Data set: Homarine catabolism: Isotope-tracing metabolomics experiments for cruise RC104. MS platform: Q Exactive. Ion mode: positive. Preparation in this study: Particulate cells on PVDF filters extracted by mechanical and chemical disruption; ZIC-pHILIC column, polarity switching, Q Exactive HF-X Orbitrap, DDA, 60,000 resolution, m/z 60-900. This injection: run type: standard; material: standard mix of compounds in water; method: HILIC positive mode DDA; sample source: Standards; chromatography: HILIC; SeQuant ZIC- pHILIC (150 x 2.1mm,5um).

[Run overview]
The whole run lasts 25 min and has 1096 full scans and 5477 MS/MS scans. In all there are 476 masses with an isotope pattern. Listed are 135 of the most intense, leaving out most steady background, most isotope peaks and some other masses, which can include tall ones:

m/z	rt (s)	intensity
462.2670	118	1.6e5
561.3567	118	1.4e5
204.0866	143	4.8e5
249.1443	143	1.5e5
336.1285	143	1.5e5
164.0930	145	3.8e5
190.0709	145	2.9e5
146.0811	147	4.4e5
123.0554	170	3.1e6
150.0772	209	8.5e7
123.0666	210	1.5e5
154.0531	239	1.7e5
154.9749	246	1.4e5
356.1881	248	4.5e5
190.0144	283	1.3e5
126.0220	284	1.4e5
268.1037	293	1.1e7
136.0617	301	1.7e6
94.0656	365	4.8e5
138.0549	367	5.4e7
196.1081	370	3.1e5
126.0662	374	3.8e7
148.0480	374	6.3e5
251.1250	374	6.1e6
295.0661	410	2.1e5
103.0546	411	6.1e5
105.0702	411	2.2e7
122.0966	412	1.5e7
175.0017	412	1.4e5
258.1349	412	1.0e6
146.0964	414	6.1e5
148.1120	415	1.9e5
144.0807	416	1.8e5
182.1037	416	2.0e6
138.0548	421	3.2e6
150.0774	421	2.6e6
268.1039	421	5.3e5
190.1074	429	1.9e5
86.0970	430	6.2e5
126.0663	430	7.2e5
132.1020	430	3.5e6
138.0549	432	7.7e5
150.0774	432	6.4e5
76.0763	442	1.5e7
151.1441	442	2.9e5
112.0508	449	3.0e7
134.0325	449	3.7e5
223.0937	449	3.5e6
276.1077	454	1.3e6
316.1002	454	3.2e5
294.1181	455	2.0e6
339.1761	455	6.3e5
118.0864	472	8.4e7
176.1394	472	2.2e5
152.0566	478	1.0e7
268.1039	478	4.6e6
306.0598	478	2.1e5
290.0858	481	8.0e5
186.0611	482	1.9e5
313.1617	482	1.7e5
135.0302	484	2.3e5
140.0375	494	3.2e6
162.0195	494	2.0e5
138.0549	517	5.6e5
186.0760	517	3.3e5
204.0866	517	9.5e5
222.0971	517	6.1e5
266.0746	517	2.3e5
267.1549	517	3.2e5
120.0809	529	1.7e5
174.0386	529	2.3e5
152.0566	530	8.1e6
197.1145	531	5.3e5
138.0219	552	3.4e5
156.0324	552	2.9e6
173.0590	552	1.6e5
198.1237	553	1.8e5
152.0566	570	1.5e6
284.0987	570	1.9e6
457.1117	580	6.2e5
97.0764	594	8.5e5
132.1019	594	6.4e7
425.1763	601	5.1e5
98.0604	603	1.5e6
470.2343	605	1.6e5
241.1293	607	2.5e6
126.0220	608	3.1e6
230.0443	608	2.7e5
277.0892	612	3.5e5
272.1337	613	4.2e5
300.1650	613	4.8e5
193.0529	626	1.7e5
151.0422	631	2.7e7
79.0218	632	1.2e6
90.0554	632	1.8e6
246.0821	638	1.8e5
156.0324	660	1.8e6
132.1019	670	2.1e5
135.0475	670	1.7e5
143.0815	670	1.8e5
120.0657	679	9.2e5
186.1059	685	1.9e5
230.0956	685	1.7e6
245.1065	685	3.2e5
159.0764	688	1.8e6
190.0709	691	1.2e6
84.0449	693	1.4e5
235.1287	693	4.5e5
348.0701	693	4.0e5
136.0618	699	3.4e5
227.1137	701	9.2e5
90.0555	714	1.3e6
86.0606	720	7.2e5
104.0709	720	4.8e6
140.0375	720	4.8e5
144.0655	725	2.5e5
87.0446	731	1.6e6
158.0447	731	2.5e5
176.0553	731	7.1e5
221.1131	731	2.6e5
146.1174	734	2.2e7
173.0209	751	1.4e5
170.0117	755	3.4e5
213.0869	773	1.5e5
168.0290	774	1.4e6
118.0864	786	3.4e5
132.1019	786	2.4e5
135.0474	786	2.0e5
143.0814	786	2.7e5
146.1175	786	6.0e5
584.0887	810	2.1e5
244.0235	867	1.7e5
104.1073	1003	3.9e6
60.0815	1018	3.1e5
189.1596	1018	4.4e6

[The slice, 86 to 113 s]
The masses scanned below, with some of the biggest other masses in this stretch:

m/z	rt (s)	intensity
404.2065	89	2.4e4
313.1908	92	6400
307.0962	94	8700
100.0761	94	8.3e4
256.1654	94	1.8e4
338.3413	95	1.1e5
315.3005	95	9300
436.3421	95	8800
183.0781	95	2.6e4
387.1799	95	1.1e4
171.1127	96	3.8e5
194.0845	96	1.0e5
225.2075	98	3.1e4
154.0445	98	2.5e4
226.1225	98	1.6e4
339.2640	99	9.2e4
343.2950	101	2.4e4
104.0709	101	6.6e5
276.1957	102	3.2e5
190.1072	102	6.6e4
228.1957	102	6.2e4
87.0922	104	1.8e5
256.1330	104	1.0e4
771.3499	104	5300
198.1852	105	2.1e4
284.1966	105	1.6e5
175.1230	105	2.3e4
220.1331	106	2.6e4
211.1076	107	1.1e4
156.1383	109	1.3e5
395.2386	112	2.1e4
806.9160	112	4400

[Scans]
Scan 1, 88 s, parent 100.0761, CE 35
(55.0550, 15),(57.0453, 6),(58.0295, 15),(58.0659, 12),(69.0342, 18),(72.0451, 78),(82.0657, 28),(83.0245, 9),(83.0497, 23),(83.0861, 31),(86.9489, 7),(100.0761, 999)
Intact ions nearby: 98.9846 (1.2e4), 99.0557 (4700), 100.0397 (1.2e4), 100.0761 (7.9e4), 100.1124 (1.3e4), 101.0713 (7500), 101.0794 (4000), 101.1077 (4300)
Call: Likely formula C5H9NO ([M+H]+, ion C5H10NO+).
Assigned peaks: 100.0761 C5H10NO+ precursor; 83.0497 C5H7O+ (loss of NH3); 82.0657 C5H8N+ (loss of H2O); 72.0451 C3H6NO+ (loss of C2H4); 69.0342 C4H5O+ (loss of CH5N); 58.0659 C3H8N+ (loss of C2H2O); 58.0295 C2H4NO+ (loss of C3H6); 55.0550 C4H7+ (loss of CH3NO)
Ranked candidates for C5H9NO [M+H]+: 0.17 Butyl isocyanate, CCCCN=C=O; 0.07 4-ethylazetidin-2-one, CCC1CC(=O)N1; 0.76 something else

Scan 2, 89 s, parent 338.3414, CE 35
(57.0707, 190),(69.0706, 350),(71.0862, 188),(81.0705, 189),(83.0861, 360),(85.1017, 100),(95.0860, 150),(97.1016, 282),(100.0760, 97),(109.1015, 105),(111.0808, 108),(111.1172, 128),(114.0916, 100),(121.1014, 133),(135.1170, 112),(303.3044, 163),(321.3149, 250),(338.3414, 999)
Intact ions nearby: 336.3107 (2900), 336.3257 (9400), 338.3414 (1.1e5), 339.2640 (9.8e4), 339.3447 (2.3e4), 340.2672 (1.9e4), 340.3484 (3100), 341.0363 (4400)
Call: Likely formula C22H43NO ([M+H]+, ion C22H44NO+). Class: Fatty Acyls.
Assigned peaks: 338.3414 C22H44NO+ precursor; 303.3044 C22H39+ (loss of H2O + NH3); 135.1170 C10H15+; 121.1014 C9H13+; 114.0916 C6H12NO+; 111.1172 C8H15+; 111.0808 C7H11O+; 109.1015 C8H13+; 100.0760 C5H10NO+; 97.1016 C7H13+; 95.0860 C7H11+; 85.1017 C6H13+; 83.0861 C6H11+; 81.0705 C6H9+; 71.0862 C5H11+; 69.0706 C5H9+; 57.0707 C4H9+

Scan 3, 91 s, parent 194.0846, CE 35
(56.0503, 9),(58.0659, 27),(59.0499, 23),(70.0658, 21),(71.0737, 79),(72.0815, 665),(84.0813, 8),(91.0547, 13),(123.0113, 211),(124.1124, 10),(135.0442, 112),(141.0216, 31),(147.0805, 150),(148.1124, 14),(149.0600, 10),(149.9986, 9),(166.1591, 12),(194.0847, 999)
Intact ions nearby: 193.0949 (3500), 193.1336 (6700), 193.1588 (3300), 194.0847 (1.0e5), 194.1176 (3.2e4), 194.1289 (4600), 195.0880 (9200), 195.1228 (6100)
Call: Best ion formula, uncertain: C7H16NO3S+.
Assigned peaks: 194.0847 C7H16NO3S+ precursor; 123.0113 C3H7O3S+ (loss of C4H9N); 72.0815 C4H10N+; 58.0659 C3H8N+

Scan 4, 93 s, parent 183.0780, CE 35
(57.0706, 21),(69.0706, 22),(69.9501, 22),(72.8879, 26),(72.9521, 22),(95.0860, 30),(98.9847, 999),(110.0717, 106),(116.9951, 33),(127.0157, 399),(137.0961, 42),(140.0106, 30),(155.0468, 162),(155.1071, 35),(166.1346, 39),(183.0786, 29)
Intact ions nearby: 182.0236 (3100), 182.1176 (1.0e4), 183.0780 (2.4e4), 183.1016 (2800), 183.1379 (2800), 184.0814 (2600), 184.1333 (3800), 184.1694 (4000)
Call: [M+H]+ of C6H15O4P: Triethyl phosphate, CCOP(=O)(OCC)OCC. Class: Organic phosphoric acids and derivatives.
Assigned peaks: 183.0786 C6H16O4P+ precursor; 155.0468 C4H12O4P+ (loss of C2H4); 127.0157 C2H8O4P+ (loss of C4H8); 98.9847 H4O4P+ (loss of C6H12)
Ranked candidates for C6H15O4P [M+H]+: 0.96 Triethyl phosphate, CCOP(=O)(OCC)OCC; 0.04 something else

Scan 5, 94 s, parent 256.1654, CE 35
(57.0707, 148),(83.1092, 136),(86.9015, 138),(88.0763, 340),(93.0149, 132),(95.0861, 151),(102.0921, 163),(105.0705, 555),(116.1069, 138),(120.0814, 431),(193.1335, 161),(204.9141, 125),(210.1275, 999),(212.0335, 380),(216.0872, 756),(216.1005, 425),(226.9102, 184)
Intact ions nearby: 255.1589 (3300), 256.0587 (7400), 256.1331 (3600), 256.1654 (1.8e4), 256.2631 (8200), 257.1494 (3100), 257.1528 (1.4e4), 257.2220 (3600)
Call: The ion is C12H22N3O3+. This ion alone may not settle the call. The spectrum may be mixed.

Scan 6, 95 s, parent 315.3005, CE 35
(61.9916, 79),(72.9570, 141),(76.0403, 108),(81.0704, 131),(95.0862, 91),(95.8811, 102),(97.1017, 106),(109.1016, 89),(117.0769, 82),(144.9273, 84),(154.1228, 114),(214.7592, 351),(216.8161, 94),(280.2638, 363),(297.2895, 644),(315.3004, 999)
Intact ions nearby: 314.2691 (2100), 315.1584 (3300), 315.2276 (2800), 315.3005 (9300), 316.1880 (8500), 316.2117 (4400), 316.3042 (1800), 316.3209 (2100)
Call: Best ion formula, uncertain: C18H39N2O2+.

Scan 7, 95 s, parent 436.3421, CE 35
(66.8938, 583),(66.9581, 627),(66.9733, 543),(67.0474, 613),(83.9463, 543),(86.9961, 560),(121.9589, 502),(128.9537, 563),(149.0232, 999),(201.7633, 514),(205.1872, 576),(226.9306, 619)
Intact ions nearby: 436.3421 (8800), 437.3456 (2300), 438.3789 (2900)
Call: Best ion formula, uncertain: C26H46NO4+. Much of the strong signal is not assigned to this ion.

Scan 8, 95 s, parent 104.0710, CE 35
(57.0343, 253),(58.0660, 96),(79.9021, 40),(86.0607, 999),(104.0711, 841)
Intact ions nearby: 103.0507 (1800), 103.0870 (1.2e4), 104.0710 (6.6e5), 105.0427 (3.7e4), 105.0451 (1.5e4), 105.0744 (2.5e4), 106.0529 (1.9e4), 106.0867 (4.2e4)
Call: Likely 3-aminoisobutanoic acid, CC(CN)C(=O)O (C4H9NO2, [M+H]+).
Assigned peaks: 104.0711 C4H10NO2+ precursor; 86.0607 C4H8NO+ (loss of H2O); 58.0660 C3H8N+ (loss of CH2O2); 57.0343 C3H5O+ (loss of CH5NO)
Ranked candidates for C4H9NO2 [M+H]+: 0.80 3-aminoisobutanoic acid, CC(CN)C(=O)O; 0.20 something else

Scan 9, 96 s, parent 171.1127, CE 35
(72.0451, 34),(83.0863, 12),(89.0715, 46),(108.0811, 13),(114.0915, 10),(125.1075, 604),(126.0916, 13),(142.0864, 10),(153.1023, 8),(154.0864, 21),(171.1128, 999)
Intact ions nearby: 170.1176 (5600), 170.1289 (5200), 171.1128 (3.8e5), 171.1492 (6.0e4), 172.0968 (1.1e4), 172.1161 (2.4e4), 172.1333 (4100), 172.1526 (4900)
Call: The ion is C8H15N2O2+.
Assigned peaks: 171.1128 C8H15N2O2+ precursor; 125.1075 C7H13N2+ (loss of CH2O2); 89.0715 C3H9N2O+ (loss of C5H6O); 72.0451 C3H6NO+ (loss of C5H9NO)

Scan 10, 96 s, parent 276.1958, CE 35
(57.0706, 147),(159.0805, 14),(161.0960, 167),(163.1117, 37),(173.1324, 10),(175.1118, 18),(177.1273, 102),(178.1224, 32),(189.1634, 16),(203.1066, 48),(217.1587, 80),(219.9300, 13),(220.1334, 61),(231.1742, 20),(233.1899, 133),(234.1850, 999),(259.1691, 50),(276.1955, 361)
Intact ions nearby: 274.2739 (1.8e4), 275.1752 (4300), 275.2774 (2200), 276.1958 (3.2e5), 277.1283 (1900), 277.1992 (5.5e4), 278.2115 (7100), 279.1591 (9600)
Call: The ion is C17H26NO2+.
Assigned peaks: 276.1955 C17H26NO2+ precursor; 259.1691 C17H23O2+ (loss of NH3); 234.1850 C15H24NO+ (loss of C2H2O); 233.1899 C16H25O+ (loss of HNCO); 220.1334 C13H18NO2+ (loss of C4H8); 217.1587 C15H21O+ (loss of C2H5NO); 203.1066 C13H15O2+ (loss of C4H11N); 177.1273 C12H17O+ (loss of C5H9NO); 161.0960 C11H13O+; 57.0706 C4H9+
Ranked candidates for C17H25NO2 [M+H]+: 0.10 CC(C)(C)c1cc(C2CC(=O)N2)cc(C(C)(C)C)c1O (in silico); 0.03 3-(3,5-ditert-butyl-2-hydroxyphenyl)prop-2-enamide, CC(C)(C)c1cc(C=CC(N)=O)c(O)c(C(C)(C)C)c1; 0.87 something else

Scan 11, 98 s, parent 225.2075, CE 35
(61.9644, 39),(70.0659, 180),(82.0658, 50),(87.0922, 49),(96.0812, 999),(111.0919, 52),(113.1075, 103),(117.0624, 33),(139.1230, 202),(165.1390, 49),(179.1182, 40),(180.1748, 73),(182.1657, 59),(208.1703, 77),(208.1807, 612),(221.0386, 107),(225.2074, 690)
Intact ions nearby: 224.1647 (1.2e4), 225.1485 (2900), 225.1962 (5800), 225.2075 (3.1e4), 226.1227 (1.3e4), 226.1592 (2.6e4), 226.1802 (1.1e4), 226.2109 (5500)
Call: Likely formula C12H24N4 ([M+H]+, ion C12H25N4+).
Assigned peaks: 225.2074 C12H25N4+ precursor; 208.1807 C12H22N3+ (loss of NH3); 182.1657 C10H20N3+ (loss of C2H5N); 165.1390 C10H17N2+ (loss of C2H8N2); 139.1230 C8H15N2+ (loss of C4H10N2); 113.1075 C6H13N2+; 111.0919 C6H11N2+; 96.0812 C6H10N+; 87.0922 C4H11N2+; 82.0658 C5H8N+; 70.0659 C4H8N+
Ranked candidates for C12H24N4 [M+H]+: 0.14 CC1CC2NC(C)NC3NC(C)CC(N1)C23; 0.10 5,12-dimethyl-1,4,8,11-tetrazacyclotetradeca-4,11-diene, CC1=NCCNCCC(C)=NCCNCC1; 0.04 CC1CC2NC(C)CC3NC(C)CC(N1)N32; 0.72 something else

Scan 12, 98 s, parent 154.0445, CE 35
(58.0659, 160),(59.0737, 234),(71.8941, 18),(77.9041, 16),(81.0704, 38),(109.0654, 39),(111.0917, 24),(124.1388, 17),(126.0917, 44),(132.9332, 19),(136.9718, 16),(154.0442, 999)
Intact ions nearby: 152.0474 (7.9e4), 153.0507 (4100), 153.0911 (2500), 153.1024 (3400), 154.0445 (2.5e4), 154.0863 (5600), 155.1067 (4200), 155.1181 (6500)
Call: Low-mass fragments fit 109.0654 C7H9O+, 81.0704 C6H9+. No confident formula. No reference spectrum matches.

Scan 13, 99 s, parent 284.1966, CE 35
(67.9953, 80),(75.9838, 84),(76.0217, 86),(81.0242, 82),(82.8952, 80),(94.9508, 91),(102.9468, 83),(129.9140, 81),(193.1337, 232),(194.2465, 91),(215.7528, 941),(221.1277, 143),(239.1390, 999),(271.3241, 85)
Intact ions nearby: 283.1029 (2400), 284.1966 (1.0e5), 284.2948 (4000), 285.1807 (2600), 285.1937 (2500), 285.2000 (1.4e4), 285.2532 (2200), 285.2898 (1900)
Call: Best ion formula, uncertain: C14H26N3O3+. A better scan would help confirm this.
Assigned peaks: 239.1390 C12H19N2O3+ (loss of C2H7N); 193.1337 C11H17N2O+ (loss of C3H9NO2)

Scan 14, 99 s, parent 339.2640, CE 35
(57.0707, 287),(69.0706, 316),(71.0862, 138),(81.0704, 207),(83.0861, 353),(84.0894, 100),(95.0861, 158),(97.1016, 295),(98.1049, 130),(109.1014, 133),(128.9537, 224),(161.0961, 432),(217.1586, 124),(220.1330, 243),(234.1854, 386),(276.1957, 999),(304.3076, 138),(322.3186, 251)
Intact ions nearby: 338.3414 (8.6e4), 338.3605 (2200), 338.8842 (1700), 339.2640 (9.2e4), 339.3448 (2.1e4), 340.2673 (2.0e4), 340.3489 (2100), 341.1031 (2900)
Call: Low-mass fragments fit 161.0961 C11H13O+, 109.1014 C8H13+, 97.1016 C7H13+, 95.0861 C7H11+, 83.0861 C6H11+, 81.0704 C6H9+, 71.0862 C5H11+. No confident formula. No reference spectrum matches.

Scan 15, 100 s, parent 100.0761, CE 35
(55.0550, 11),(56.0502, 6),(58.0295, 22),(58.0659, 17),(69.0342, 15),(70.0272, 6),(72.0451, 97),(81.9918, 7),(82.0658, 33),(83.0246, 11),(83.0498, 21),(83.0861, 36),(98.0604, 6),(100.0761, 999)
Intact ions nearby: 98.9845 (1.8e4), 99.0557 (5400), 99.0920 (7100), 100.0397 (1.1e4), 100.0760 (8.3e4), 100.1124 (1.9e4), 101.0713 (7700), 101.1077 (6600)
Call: Likely formula C5H9NO ([M+H]+, ion C5H10NO+).
Assigned peaks: 100.0761 C5H10NO+ precursor; 83.0498 C5H7O+ (loss of NH3); 82.0658 C5H8N+ (loss of H2O); 72.0451 C3H6NO+ (loss of C2H4); 69.0342 C4H5O+ (loss of CH5N); 58.0659 C3H8N+ (loss of C2H2O); 58.0295 C2H4NO+ (loss of C3H6); 56.0502 C3H6N+ (loss of C2H4O); 55.0550 C4H7+ (loss of CH3NO)
Ranked candidates for C5H9NO [M+H]+: 0.16 Butyl isocyanate, CCCCN=C=O; 0.07 4-ethylazetidin-2-one, CCC1CC(=O)N1; 0.77 something else

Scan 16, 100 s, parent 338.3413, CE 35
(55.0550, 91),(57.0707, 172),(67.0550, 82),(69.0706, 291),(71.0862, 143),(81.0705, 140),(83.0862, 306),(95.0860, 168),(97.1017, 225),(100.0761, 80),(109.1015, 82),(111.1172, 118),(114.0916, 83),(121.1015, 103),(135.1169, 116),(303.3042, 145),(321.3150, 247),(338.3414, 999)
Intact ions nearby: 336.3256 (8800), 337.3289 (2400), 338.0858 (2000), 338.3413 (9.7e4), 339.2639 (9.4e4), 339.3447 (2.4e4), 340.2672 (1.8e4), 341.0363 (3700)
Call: Probably FA 22:1 amide, C22H43NO, as [M+H]+.
Assigned peaks: 338.3414 C22H44NO+ precursor; 135.1169 C10H15+; 121.1015 C9H13+; 114.0916 C6H12NO+; 111.1172 C8H15+; 109.1015 C8H13+; 100.0761 C5H10NO+; 97.1017 C7H13+; 95.0860 C7H11+; 83.0862 C6H11+; 81.0705 C6H9+; 71.0862 C5H11+; 69.0706 C5H9+; 67.0550 C5H7+; 57.0707 C4H9+; 55.0550 C4H7+

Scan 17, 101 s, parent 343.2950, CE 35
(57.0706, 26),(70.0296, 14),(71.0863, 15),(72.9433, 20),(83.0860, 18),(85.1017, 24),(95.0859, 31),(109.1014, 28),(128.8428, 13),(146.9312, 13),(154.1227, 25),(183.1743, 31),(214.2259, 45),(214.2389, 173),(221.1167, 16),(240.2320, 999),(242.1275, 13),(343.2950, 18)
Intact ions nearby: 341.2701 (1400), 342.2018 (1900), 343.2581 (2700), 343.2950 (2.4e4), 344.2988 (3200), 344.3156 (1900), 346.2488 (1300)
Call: The ion is C19H39N2O3+. Class: Carboxylic acids and derivatives.
Assigned peaks: 343.2950 C19H39N2O3+ precursor; 240.2320 C15H30NO+

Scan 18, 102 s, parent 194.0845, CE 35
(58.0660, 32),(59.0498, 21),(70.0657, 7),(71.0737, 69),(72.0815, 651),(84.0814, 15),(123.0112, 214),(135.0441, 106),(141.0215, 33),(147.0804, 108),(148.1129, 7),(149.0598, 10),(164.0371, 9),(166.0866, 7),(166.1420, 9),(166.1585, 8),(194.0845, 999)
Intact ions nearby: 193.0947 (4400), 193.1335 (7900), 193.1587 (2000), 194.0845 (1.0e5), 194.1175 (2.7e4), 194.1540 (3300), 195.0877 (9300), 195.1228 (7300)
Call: Best ion formula, uncertain: C7H16NO3S+.
Assigned peaks: 194.0845 C7H16NO3S+ precursor; 123.0112 C3H7O3S+ (loss of C4H9N); 72.0815 C4H10N+; 58.0660 C3H8N+

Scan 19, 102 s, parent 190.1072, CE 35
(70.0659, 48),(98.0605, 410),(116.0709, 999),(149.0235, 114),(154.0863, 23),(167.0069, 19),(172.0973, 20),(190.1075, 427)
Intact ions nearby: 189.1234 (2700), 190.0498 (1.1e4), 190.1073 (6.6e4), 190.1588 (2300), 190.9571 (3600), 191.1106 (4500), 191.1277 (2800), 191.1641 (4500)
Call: The ion is C8H16NO4+. Class: Carboxylic acids and derivatives.
Assigned peaks: 190.1075 C8H16NO4+ precursor; 116.0709 C5H10NO2+ (loss of C3H6O2); 98.0605 C5H8NO+ (loss of C3H8O3); 70.0659 C4H8N+

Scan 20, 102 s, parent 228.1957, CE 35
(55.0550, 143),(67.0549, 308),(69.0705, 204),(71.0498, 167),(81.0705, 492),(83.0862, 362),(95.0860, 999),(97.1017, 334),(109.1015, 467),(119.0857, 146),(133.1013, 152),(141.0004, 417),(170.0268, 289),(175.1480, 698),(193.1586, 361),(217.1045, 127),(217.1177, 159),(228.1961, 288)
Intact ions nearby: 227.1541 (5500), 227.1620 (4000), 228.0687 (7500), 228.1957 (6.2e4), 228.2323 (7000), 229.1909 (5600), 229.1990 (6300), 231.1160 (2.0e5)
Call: The ion is C13H26NO2+. Class: Fatty Acyls.
Assigned peaks: 228.1961 C13H26NO2+ precursor; 193.1586 C13H21O+ (loss of H2O + NH3); 175.1480 C13H19+ (loss of 2 H2O + NH3); 133.1013 C10H13+; 119.0857 C9H11+; 109.1015 C8H13+; 97.1017 C7H13+; 95.0860 C7H11+; 83.0862 C6H11+; 81.0705 C6H9+; 71.0498 C4H7O+; 69.0705 C5H9+; 67.0549 C5H7+; 55.0550 C4H7+

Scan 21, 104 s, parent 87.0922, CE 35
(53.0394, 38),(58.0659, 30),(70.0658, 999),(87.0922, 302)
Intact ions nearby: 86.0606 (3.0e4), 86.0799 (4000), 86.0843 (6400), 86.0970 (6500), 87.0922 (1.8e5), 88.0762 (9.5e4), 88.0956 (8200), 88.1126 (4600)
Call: Likely formula C4H10N2 ([M+H]+, ion C4H11N2+).
Assigned peaks: 87.0922 C4H11N2+ precursor; 70.0658 C4H8N+ (loss of NH3)

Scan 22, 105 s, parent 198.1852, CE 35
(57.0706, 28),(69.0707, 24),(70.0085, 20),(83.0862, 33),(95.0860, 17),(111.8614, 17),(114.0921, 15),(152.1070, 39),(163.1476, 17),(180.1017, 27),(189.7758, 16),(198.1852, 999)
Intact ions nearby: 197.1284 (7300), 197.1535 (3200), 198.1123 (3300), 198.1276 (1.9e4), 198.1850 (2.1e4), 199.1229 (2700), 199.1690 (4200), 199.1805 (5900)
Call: Likely formula C12H23NO ([M+H]+, ion C12H24NO+). The spectrum may be mixed.
Assigned peaks: 198.1852 C12H24NO+ precursor; 163.1476 C12H19+ (loss of H2O + NH3); 114.0921 C6H12NO+ (loss of C6H12); 95.0860 C7H11+; 83.0862 C6H11+; 69.0707 C5H9+; 57.0706 C4H9+
Ranked candidates: 0.34 Azacyclotridecan-2-one, O=C1CCCCCCCCCCCN1 as [M+H]+; 0.04 12-Aminododecanoic acid, NCCCCCCCCCCCC(=O)O as [M+H-H2O]+; 0.62 something else

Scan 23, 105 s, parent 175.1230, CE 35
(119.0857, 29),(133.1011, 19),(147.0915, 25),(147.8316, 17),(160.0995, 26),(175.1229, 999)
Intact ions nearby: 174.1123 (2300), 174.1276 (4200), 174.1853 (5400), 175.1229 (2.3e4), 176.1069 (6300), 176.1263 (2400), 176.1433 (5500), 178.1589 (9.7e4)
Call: The ion is C11H15N2+.
Assigned peaks: 175.1229 C11H15N2+ precursor; 160.0995 C10H12N2+•; 147.0915 C9H11N2+ (loss of C2H4); 133.1011 C10H13+ (loss of CH2N2); 119.0857 C9H11+ (loss of C2H4N2)

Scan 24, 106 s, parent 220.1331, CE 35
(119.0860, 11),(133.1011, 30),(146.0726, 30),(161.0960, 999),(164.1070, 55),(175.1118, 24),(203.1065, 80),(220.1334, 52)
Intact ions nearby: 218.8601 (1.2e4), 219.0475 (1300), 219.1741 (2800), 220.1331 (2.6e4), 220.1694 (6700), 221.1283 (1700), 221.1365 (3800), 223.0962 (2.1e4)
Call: The ion is C13H18NO2+.
Assigned peaks: 220.1334 C13H18NO2+ precursor; 203.1065 C13H15O2+ (loss of NH3); 164.1070 C10H14NO+ (loss of C3H4O); 161.0960 C11H13O+ (loss of C2H5NO)

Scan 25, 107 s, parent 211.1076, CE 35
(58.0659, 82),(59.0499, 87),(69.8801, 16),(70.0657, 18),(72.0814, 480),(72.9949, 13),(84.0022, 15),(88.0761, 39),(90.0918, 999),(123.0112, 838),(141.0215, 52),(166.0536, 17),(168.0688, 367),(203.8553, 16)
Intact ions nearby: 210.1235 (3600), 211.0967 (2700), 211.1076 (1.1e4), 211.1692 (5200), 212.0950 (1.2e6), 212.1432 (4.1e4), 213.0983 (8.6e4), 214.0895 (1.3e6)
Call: Low-mass fragments fit 90.0918 C4H12NO+, 72.0814 C4H10N+. No confident formula. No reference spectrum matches. The spectrum may be mixed.

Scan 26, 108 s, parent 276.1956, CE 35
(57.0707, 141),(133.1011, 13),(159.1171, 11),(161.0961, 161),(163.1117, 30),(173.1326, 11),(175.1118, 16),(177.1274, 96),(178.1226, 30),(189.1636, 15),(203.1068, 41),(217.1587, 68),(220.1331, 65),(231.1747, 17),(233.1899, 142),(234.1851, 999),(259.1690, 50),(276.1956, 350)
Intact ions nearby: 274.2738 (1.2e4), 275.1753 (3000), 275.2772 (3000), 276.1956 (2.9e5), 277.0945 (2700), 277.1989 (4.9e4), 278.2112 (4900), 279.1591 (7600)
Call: The ion is C17H26NO2+.
Assigned peaks: 276.1956 C17H26NO2+ precursor; 259.1690 C17H23O2+ (loss of NH3); 234.1851 C15H24NO+ (loss of C2H2O); 233.1899 C16H25O+ (loss of HNCO); 220.1331 C13H18NO2+ (loss of C4H8); 217.1587 C15H21O+ (loss of C2H5NO); 203.1068 C13H15O2+ (loss of C4H11N); 177.1274 C12H17O+ (loss of C5H9NO); 161.0961 C11H13O+; 57.0707 C4H9+
Ranked candidates for C17H25NO2 [M+H]+: 0.10 CC(C)(C)c1cc(C2CC(=O)N2)cc(C(C)(C)C)c1O (in silico); 0.03 3-(3,5-ditert-butyl-2-hydroxyphenyl)prop-2-enamide, CC(C)(C)c1cc(C=CC(N)=O)c(O)c(C(C)(C)C)c1; 0.87 something else

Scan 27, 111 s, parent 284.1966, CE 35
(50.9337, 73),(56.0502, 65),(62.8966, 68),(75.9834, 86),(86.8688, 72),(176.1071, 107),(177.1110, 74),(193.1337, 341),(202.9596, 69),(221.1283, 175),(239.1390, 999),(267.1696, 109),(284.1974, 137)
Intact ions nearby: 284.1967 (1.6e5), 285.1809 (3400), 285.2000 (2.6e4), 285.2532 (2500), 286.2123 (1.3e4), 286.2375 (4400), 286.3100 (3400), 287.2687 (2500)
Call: Best ion formula, uncertain: C14H26N3O3+.
Assigned peaks: 284.1974 C14H26N3O3+ precursor; 239.1390 C12H19N2O3+ (loss of C2H7N); 221.1283 C12H17N2O2+; 193.1337 C11H17N2O+ (loss of C3H9NO2); 176.1071 C11H14NO+; 56.0502 C3H6N+

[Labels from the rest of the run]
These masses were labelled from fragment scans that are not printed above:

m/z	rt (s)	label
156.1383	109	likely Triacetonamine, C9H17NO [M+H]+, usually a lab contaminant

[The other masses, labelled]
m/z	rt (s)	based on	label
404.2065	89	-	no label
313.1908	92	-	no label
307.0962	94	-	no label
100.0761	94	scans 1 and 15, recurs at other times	probably C5H9NO [M+H]+ (perhaps background, or a peak's tail)
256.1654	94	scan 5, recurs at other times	probably C12H22N3O3+ (the spectrum may be mixed) (perhaps background, or a peak's tail)
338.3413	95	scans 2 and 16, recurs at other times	likely FA 22:1 amide, C22H43NO [M+H]+, usually a lab contaminant (perhaps background, or a peak's tail)
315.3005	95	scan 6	tentatively C18H39N2O2+
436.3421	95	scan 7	tentatively C26H46NO4+ (the spectrum may be mixed)
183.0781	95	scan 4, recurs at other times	Triethyl phosphate, C6H15O4P [M+H]+, usually a lab contaminant (perhaps background, or a peak's tail)
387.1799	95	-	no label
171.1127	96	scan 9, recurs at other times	C8H15N2O2+ (perhaps background, or a peak's tail)
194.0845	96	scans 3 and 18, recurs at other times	tentatively C7H16NO3S+ (perhaps background, or a peak's tail)
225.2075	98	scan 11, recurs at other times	probably C12H24N4 [M+H]+ (perhaps background, or a peak's tail)
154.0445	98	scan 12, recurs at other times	no label (perhaps background, or a peak's tail)
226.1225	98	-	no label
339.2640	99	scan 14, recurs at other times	no label (perhaps background, or a peak's tail)
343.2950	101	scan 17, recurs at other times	C19H39N2O3+ (perhaps background, or a peak's tail)
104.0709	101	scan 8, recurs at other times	likely 3-aminoisobutanoic acid, C4H9NO2 [M+H]+ (perhaps background, or a peak's tail)
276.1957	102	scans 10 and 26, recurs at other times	C17H26NO2+ (perhaps background, or a peak's tail)
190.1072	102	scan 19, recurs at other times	C8H16NO4+ (perhaps background, or a peak's tail)
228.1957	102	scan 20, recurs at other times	C13H26NO2+ (perhaps background, or a peak's tail)
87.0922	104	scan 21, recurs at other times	probably C4H10N2 [M+H]+ (perhaps background, or a peak's tail)
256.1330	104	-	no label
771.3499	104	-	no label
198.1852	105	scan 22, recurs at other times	probably C12H23NO [M+H]+ (the spectrum may be mixed) (perhaps background, or a peak's tail)
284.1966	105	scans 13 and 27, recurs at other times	tentatively C14H26N3O3+ (perhaps background, or a peak's tail)
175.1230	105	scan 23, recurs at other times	C11H15N2+ (perhaps background, or a peak's tail)
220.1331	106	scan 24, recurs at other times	C13H18NO2+ (perhaps background, or a peak's tail)
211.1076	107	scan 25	no label
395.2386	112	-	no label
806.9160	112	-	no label